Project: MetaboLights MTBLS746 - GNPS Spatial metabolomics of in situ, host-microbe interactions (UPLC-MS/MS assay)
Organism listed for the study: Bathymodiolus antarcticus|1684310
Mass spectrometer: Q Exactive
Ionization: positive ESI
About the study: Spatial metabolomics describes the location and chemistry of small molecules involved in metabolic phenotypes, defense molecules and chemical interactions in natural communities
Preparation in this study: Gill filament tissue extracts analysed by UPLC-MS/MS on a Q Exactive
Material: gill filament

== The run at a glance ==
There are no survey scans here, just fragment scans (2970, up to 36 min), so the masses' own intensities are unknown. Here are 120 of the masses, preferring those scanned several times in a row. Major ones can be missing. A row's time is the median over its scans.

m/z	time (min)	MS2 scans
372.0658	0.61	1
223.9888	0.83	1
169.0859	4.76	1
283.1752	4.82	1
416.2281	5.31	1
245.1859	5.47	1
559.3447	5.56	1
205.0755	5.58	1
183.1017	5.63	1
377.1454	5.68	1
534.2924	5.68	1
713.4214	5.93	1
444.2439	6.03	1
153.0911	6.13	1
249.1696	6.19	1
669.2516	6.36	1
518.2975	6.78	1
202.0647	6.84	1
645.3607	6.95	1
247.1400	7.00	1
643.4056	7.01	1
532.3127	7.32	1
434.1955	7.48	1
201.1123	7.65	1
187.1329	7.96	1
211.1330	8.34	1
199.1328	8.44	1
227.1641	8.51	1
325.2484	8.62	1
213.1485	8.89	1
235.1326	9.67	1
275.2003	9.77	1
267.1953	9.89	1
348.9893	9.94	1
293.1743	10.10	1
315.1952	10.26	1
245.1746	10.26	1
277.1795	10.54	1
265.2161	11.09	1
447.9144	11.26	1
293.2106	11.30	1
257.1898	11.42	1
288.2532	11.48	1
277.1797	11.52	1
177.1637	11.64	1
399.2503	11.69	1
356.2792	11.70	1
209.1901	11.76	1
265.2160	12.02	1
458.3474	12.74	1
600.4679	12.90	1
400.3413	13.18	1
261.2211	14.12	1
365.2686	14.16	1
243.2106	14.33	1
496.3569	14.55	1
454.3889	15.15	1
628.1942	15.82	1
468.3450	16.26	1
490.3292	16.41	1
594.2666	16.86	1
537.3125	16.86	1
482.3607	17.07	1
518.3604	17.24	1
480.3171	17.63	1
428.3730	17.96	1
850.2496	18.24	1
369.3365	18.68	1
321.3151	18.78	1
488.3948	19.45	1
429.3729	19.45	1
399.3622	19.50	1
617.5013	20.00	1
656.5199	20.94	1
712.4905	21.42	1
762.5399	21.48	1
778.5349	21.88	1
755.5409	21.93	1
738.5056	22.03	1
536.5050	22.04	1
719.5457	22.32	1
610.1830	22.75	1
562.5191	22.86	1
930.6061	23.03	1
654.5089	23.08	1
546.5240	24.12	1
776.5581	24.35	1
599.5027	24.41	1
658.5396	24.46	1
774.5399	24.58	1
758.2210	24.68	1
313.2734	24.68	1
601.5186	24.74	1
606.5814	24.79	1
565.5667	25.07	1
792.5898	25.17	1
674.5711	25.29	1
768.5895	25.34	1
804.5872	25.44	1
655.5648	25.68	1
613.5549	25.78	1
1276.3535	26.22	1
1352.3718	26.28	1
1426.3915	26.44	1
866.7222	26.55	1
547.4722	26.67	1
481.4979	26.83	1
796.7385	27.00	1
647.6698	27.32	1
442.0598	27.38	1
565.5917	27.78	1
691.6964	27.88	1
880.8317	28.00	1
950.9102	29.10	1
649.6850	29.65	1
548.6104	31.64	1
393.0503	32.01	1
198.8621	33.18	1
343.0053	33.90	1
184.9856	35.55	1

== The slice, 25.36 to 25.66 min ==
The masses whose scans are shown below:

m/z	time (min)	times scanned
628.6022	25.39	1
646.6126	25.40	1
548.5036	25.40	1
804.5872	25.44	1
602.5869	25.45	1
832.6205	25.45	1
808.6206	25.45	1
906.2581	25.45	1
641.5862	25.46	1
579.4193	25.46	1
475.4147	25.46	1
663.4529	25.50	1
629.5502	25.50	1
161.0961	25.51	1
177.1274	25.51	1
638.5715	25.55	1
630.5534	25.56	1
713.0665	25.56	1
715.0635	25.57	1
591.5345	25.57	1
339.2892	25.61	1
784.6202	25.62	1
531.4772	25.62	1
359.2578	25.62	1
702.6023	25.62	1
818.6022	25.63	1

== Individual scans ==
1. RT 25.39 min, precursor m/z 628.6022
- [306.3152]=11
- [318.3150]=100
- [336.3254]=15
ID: The ion is C42H78NO2+.

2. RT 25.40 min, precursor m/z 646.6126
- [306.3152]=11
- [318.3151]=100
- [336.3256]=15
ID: The ion is C42H80NO3+.

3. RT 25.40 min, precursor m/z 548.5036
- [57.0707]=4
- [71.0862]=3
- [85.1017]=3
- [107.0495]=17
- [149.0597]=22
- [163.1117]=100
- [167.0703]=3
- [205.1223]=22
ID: Likely Irganox 1076, CCCCCCCCCCCCCCCCCCOC(=O)CCc1cc(C(C)(C)C)c(O)c(C(C)(C)C)c1 or a close isomer (C35H62O3, [M+NH4]+). Confidence 0.71.
Peaks:
57.0707 = C4H9+
107.0495 = C7H7O+
149.0597 = C9H9O2+
163.1117 = C11H15O+
205.1223 = C13H17O2+

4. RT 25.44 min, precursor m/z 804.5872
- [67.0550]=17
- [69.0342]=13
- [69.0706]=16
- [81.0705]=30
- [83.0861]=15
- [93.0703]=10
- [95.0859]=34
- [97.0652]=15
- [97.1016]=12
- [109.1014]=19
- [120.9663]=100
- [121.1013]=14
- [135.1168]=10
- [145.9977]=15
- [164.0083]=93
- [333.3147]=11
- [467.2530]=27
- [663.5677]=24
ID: Best ion formula, uncertain: C45H84NNaO7P+. Confidence 0.53. Likely class: Glycerophospholipids.
Peaks:
67.0550 = C5H7+
69.0342 = C4H5O+
69.0706 = C5H9+
81.0705 = C6H9+
83.0861 = C6H11+
93.0703 = C7H9+
95.0859 = C7H11+
97.0652 = C6H9O+
97.1016 = C7H13+
109.1014 = C8H13+
121.1013 = C9H13+
135.1168 = C10H15+
145.9977 = C2H6NNaO3P+
164.0083 = C2H8NNaO4P+
333.3147 = C21H42NaO+

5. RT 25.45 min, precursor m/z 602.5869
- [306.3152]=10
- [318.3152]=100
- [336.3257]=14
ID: The ion is C40H76NO2+.

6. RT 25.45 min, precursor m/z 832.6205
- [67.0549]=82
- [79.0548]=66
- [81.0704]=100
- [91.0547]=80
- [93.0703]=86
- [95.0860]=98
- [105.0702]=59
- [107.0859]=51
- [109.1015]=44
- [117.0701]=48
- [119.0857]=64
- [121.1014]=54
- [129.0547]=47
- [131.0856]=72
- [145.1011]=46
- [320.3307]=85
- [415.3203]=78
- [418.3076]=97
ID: Best ion formula, uncertain: C49H87NO7P+. Confidence 0.61.
Peaks:
67.0549 = C5H7+
79.0548 = C6H7+
81.0704 = C6H9+
91.0547 = C7H7+
93.0703 = C7H9+
95.0860 = C7H11+
105.0702 = C8H9+
107.0859 = C8H11+
109.1015 = C8H13+
117.0701 = C9H9+
119.0857 = C9H11+
121.1014 = C9H13+
129.0547 = C6H9O3+
131.0856 = C10H11+
145.1011 = C11H13+

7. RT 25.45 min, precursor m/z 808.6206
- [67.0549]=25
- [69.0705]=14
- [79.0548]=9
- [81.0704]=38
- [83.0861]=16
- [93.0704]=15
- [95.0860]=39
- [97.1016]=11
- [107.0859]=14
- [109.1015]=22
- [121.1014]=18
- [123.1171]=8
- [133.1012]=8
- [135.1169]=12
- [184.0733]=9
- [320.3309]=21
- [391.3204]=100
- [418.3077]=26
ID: Best ion formula, uncertain: C47H87NO7P+. The call may need more than this one scan. Confidence 0.65.
Peaks:
67.0549 = C5H7+
69.0705 = C5H9+
79.0548 = C6H7+
81.0704 = C6H9+
83.0861 = C6H11+
93.0704 = C7H9+
95.0860 = C7H11+
97.1016 = C7H13+
107.0859 = C8H11+
109.1015 = C8H13+
121.1014 = C9H13+
123.1171 = C9H15+
133.1012 = C10H13+
135.1169 = C10H15+
184.0733 = C5H15NO4P+
418.3077 = C26H42O4+•

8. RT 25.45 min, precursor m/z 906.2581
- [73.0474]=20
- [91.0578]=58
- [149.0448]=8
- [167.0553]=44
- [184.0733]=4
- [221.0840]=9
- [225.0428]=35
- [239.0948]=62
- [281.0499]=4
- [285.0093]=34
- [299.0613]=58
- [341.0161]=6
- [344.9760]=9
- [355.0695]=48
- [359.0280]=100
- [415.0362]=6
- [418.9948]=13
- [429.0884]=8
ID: Reads as siloxane background ion. Confidence 0.95.

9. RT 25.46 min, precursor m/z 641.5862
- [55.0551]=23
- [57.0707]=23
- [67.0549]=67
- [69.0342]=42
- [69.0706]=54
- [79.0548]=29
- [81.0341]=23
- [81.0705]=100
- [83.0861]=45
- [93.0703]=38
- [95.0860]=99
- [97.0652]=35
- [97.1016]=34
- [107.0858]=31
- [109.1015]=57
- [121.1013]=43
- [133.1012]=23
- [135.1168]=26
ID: Best ion formula, uncertain: C43H77O3+. Confidence 0.58.
Peaks:
55.0551 = C4H7+
57.0707 = C4H9+
67.0549 = C5H7+
69.0342 = C4H5O+
69.0706 = C5H9+
79.0548 = C6H7+
81.0341 = C5H5O+
81.0705 = C6H9+
83.0861 = C6H11+
93.0703 = C7H9+
95.0860 = C7H11+
97.0652 = C6H9O+
97.1016 = C7H13+
107.0858 = C8H11+
109.1015 = C8H13+
121.1013 = C9H13+
133.1012 = C10H13+
135.1168 = C10H15+

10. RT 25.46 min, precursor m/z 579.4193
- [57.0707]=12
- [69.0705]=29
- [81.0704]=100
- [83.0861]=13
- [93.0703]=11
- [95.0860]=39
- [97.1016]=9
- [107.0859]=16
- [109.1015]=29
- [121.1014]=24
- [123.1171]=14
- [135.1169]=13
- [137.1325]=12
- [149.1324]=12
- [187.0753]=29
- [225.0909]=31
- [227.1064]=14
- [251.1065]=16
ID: Best ion formula, uncertain: C41H55O2+. Confidence 0.74.
Peaks:
57.0707 = C4H9+
69.0705 = C5H9+
81.0704 = C6H9+
83.0861 = C6H11+
93.0703 = C7H9+
95.0860 = C7H11+
97.1016 = C7H13+
107.0859 = C8H11+
109.1015 = C8H13+
121.1014 = C9H13+
123.1171 = C9H15+
135.1169 = C10H15+
137.1325 = C10H17+
149.1324 = C11H17+
187.0753 = C12H11O2+
225.0909 = C15H13O2+
227.1064 = C15H15O2+
251.1065 = C17H15O2+

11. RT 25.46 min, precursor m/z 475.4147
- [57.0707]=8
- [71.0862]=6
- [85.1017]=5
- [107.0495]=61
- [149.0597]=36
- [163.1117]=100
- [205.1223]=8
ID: [M+H]+ of C31H54O3; a weak lead is octadecyl 3-(3-tert-butyl-4-hydroxyphenyl)propanoate, CCCCCCCCCCCCCCCCCCOC(=O)CCc1ccc(O)c(C(C)(C)C)c1 or something close to it. Confidence 0.69. Likely class: Fatty Acyls.
Peaks:
57.0707 = C4H9+
71.0862 = C5H11+
85.1017 = C6H13+
107.0495 = C7H7O+
149.0597 = C9H9O2+
163.1117 = C11H15O+
205.1223 = C13H17O2+

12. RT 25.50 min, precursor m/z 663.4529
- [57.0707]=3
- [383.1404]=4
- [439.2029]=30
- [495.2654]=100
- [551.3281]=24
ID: [M+H]+ of C42H63O4P, probably Tris(2,4-di-tert-butylphenyl)phosphate, CC(C)(C)c1ccc(OP(=O)(Oc2ccc(C(C)(C)C)cc2C(C)(C)C)Oc2ccc(C(C)(C)C)cc2C(C)(C)C)c(C(C)(C)C)c1.

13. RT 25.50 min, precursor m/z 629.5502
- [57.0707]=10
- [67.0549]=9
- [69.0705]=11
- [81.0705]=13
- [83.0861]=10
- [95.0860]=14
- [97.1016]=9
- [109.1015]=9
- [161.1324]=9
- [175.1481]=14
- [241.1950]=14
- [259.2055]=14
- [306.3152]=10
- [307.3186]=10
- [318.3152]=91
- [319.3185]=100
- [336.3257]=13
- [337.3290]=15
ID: Best ion formula, uncertain: C41H73O4+. This scan alone may not settle the call. Much of the strong signal is not assigned to this ion.

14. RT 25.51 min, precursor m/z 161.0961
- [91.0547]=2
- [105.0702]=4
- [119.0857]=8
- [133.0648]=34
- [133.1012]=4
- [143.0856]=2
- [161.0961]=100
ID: The ion is C11H13O+. Confidence 1.00.
Peaks:
91.0547 = C7H7+ (C4H6O lost)
105.0702 = C8H9+ (C3H4O lost)
119.0857 = C9H11+ (C2H2O lost)
133.0648 = C9H9O+ (C2H4 lost)
133.1012 = C10H13+ (CO lost)
143.0856 = C11H11+ (H2O lost)
161.0961 = precursor

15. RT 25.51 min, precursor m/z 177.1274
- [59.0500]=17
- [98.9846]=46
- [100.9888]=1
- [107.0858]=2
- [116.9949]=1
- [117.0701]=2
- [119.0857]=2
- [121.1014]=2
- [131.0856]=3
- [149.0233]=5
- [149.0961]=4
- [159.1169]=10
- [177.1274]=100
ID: The ion is C12H17O+.

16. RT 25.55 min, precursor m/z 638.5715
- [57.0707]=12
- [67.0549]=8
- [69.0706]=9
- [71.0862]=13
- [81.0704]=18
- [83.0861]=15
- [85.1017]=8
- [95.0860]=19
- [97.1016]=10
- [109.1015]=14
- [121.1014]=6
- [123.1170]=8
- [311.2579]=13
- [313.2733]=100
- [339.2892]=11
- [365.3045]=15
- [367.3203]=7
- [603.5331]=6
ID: Fragments are those of a diacylglycerol. Mass fits DG 36:2, C39H72O5, as [M+NH4]+. Only the total of carbons and double bonds is known.
Peaks:
57.0707 = C4H9+
67.0549 = C5H7+
69.0706 = C5H9+
71.0862 = C5H11+
81.0704 = C6H9+
83.0861 = C6H11+
85.1017 = C6H13+
95.0860 = C7H11+
97.1016 = C7H13+
109.1015 = C8H13+
121.1014 = C9H13+
123.1170 = C9H15+

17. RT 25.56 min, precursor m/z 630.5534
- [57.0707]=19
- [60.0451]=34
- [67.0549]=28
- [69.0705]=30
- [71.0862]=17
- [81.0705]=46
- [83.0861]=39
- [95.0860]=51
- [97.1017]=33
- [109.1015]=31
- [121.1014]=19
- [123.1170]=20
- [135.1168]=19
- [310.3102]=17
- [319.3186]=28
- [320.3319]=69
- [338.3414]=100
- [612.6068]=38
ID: Best ion formula, uncertain: C41H73O4+. The selected precursor is its M+1 isotope peak. Confidence 0.57.

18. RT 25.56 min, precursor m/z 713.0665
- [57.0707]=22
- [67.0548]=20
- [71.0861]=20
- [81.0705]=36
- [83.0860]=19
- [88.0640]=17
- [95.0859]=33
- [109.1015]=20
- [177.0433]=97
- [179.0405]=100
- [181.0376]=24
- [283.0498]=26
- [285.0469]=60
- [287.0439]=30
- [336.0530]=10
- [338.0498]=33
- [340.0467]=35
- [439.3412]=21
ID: Small ions: 109.1015 C8H13+, 95.0859 C7H11+, 83.0860 C6H11+, 81.0705 C6H9+, 71.0861 C5H11+, 67.0548 C5H7+.

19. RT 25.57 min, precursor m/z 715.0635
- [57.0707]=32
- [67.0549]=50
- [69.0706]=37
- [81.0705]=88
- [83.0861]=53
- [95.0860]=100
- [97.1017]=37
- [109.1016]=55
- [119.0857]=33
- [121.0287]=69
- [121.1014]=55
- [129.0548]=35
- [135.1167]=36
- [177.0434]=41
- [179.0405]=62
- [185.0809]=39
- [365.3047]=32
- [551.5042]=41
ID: Small ions: 135.1167 C10H15+, 129.0548 C6H9O3+, 121.1014 C9H13+, 119.0857 C9H11+, 109.1016 C8H13+, 97.1017 C7H13+, 95.0860 C7H11+, 83.0861 C6H11+, 81.0705 C6H9+, 69.0706 C5H9+.

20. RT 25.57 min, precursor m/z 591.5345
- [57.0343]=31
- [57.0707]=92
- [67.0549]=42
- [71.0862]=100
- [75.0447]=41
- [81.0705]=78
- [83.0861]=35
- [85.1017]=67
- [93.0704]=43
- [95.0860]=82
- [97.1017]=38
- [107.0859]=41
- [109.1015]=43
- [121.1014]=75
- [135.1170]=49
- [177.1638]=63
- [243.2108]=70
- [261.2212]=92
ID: Best ion formula, uncertain: C38H71O4+. Confidence 0.86. Likely class: Glycerolipids.
Peaks:
57.0343 = C3H5O+
57.0707 = C4H9+
67.0549 = C5H7+
71.0862 = C5H11+
75.0447 = C3H7O2+
81.0705 = C6H9+
83.0861 = C6H11+
85.1017 = C6H13+
93.0704 = C7H9+
95.0860 = C7H11+
97.1017 = C7H13+
107.0859 = C8H11+
109.1015 = C8H13+
121.1014 = C9H13+
135.1170 = C10H15+
177.1638 = C13H21+
243.2108 = C18H27+
261.2212 = C18H29O+

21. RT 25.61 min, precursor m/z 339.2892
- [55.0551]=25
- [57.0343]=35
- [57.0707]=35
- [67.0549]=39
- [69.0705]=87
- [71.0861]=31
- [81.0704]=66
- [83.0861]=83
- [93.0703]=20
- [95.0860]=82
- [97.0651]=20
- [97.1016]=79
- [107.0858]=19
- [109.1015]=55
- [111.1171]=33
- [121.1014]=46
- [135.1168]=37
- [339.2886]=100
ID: The ion is C21H39O3+. Confidence 1.00.
Peaks:
55.0551 = C4H7+
57.0343 = C3H5O+
57.0707 = C4H9+
67.0549 = C5H7+
69.0705 = C5H9+
71.0861 = C5H11+
81.0704 = C6H9+
83.0861 = C6H11+
93.0703 = C7H9+
95.0860 = C7H11+
97.0651 = C6H9O+
97.1016 = C7H13+
107.0858 = C8H11+
109.1015 = C8H13+
111.1171 = C8H15+
121.1014 = C9H13+
135.1168 = C10H15+
339.2886 = precursor

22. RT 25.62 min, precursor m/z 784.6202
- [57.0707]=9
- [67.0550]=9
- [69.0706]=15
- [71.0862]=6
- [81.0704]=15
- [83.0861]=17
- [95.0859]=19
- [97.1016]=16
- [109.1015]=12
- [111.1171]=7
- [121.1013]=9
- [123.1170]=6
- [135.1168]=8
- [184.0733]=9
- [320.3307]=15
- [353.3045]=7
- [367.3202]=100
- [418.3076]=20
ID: Best ion formula, uncertain: C45H87NO7P+.

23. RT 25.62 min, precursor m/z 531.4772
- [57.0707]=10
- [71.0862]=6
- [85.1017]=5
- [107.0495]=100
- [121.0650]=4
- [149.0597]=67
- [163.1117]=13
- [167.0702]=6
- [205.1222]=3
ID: Likely Irganox 1076, CCCCCCCCCCCCCCCCCCOC(=O)CCc1cc(C(C)(C)C)c(O)c(C(C)(C)C)c1 or a close isomer (C35H62O3, [M+H]+). Confidence 0.77. Likely class: Fatty Acyls.
Peaks:
57.0707 = C4H9+
71.0862 = C5H11+
85.1017 = C6H13+
107.0495 = C7H7O+
149.0597 = C9H9O2+
163.1117 = C11H15O+
167.0702 = C9H11O3+

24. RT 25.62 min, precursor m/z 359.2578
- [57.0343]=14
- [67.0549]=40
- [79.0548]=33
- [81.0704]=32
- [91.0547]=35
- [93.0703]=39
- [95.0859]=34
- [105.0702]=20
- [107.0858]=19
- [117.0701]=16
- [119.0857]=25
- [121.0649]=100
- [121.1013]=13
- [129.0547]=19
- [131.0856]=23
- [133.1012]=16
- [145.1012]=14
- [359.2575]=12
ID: The ion is C23H35O3+. Confidence 1.00.
Peaks:
57.0343 = C3H5O+
67.0549 = C5H7+
79.0548 = C6H7+
81.0704 = C6H9+
91.0547 = C7H7+
93.0703 = C7H9+
95.0859 = C7H11+
105.0702 = C8H9+
107.0858 = C8H11+
117.0701 = C9H9+
119.0857 = C9H11+
121.0649 = C8H9O+
121.1013 = C9H13+
129.0547 = C6H9O3+
131.0856 = C10H11+
133.1012 = C10H13+
145.1012 = C11H13+
359.2575 = precursor

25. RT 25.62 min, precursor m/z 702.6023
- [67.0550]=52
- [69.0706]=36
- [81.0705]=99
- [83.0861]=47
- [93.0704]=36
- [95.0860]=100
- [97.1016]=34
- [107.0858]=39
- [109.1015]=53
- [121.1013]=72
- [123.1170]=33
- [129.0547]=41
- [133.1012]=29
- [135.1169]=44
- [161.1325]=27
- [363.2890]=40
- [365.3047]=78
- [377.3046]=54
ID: Best ion formula, uncertain: C44H80NO5+. Confidence 0.54.
Peaks:
67.0550 = C5H7+
69.0706 = C5H9+
81.0705 = C6H9+
83.0861 = C6H11+
93.0704 = C7H9+
95.0860 = C7H11+
97.1016 = C7H13+
107.0858 = C8H11+
109.1015 = C8H13+
121.1013 = C9H13+
123.1170 = C9H15+
129.0547 = C6H9O3+
133.1012 = C10H13+
135.1169 = C10H15+
161.1325 = C12H17+

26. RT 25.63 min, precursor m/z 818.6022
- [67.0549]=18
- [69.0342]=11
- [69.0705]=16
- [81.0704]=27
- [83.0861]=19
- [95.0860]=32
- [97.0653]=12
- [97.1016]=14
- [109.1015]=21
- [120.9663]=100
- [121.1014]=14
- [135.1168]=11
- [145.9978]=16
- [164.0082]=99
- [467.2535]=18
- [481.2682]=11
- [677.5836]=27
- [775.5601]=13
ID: Best ion formula, uncertain: C46H86NNaO7P+. Another ion of the same compound would help confirm this. Confidence 0.78.
Peaks:
67.0549 = C5H7+
69.0342 = C4H5O+
69.0705 = C5H9+
81.0704 = C6H9+
83.0861 = C6H11+
95.0860 = C7H11+
97.0653 = C6H9O+
97.1016 = C7H13+
109.1015 = C8H13+
121.1014 = C9H13+
135.1168 = C10H15+
145.9978 = C2H6NNaO3P+
164.0082 = C2H8NNaO4P+
467.2535 = C23H41NaO6P+

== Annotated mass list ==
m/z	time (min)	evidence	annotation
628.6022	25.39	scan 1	probably C42H78NO2+
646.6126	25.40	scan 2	probably C42H80NO3+
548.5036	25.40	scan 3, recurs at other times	likely Irganox 1076 or an isomer, C35H62O3 [M+NH4]+, usually a lab contaminant (perhaps background, or a peak's tail)
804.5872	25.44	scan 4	tentatively C45H84NNaO7P+
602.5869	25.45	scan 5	probably C40H76NO2+
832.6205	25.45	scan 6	tentatively C49H87NO7P+
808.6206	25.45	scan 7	tentatively C47H87NO7P+
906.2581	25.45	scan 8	probably a siloxane background ion
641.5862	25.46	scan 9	tentatively C43H77O3+
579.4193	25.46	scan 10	tentatively C41H55O2+
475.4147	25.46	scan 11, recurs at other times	tentatively octadecyl 3-(3-tert-butyl-4-hydroxyphenyl)propanoate or an isomer, C31H54O3 [M+H]+, usually a lab contaminant (perhaps background, or a peak's tail)
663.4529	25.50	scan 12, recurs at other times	likely Tris(2,4-di-tert-butylphenyl)phosphate, C42H63O4P [M+H]+, usually a lab contaminant (perhaps background, or a peak's tail)
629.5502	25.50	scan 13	tentatively C41H73O4+ (the spectrum may be mixed)
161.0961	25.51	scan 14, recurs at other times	C11H13O+ (perhaps background, or a peak's tail)
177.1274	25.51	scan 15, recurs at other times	probably C12H17O+ (perhaps background, or a peak's tail)
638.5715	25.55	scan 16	DG 36:2, C39H72O5 [M+NH4]+
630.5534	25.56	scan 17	perhaps an isotope peak of C41H73O4+
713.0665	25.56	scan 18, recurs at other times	no label (perhaps background, or a peak's tail)
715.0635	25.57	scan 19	no label
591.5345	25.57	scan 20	tentatively C38H71O4+
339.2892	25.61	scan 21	C21H39O3+
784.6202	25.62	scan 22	tentatively C45H87NO7P+
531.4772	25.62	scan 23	likely Irganox 1076 or an isomer, C35H62O3 [M+H]+, usually a lab contaminant
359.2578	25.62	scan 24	C23H35O3+
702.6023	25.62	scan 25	tentatively C44H80NO5+
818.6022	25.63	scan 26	tentatively C46H86NNaO7P+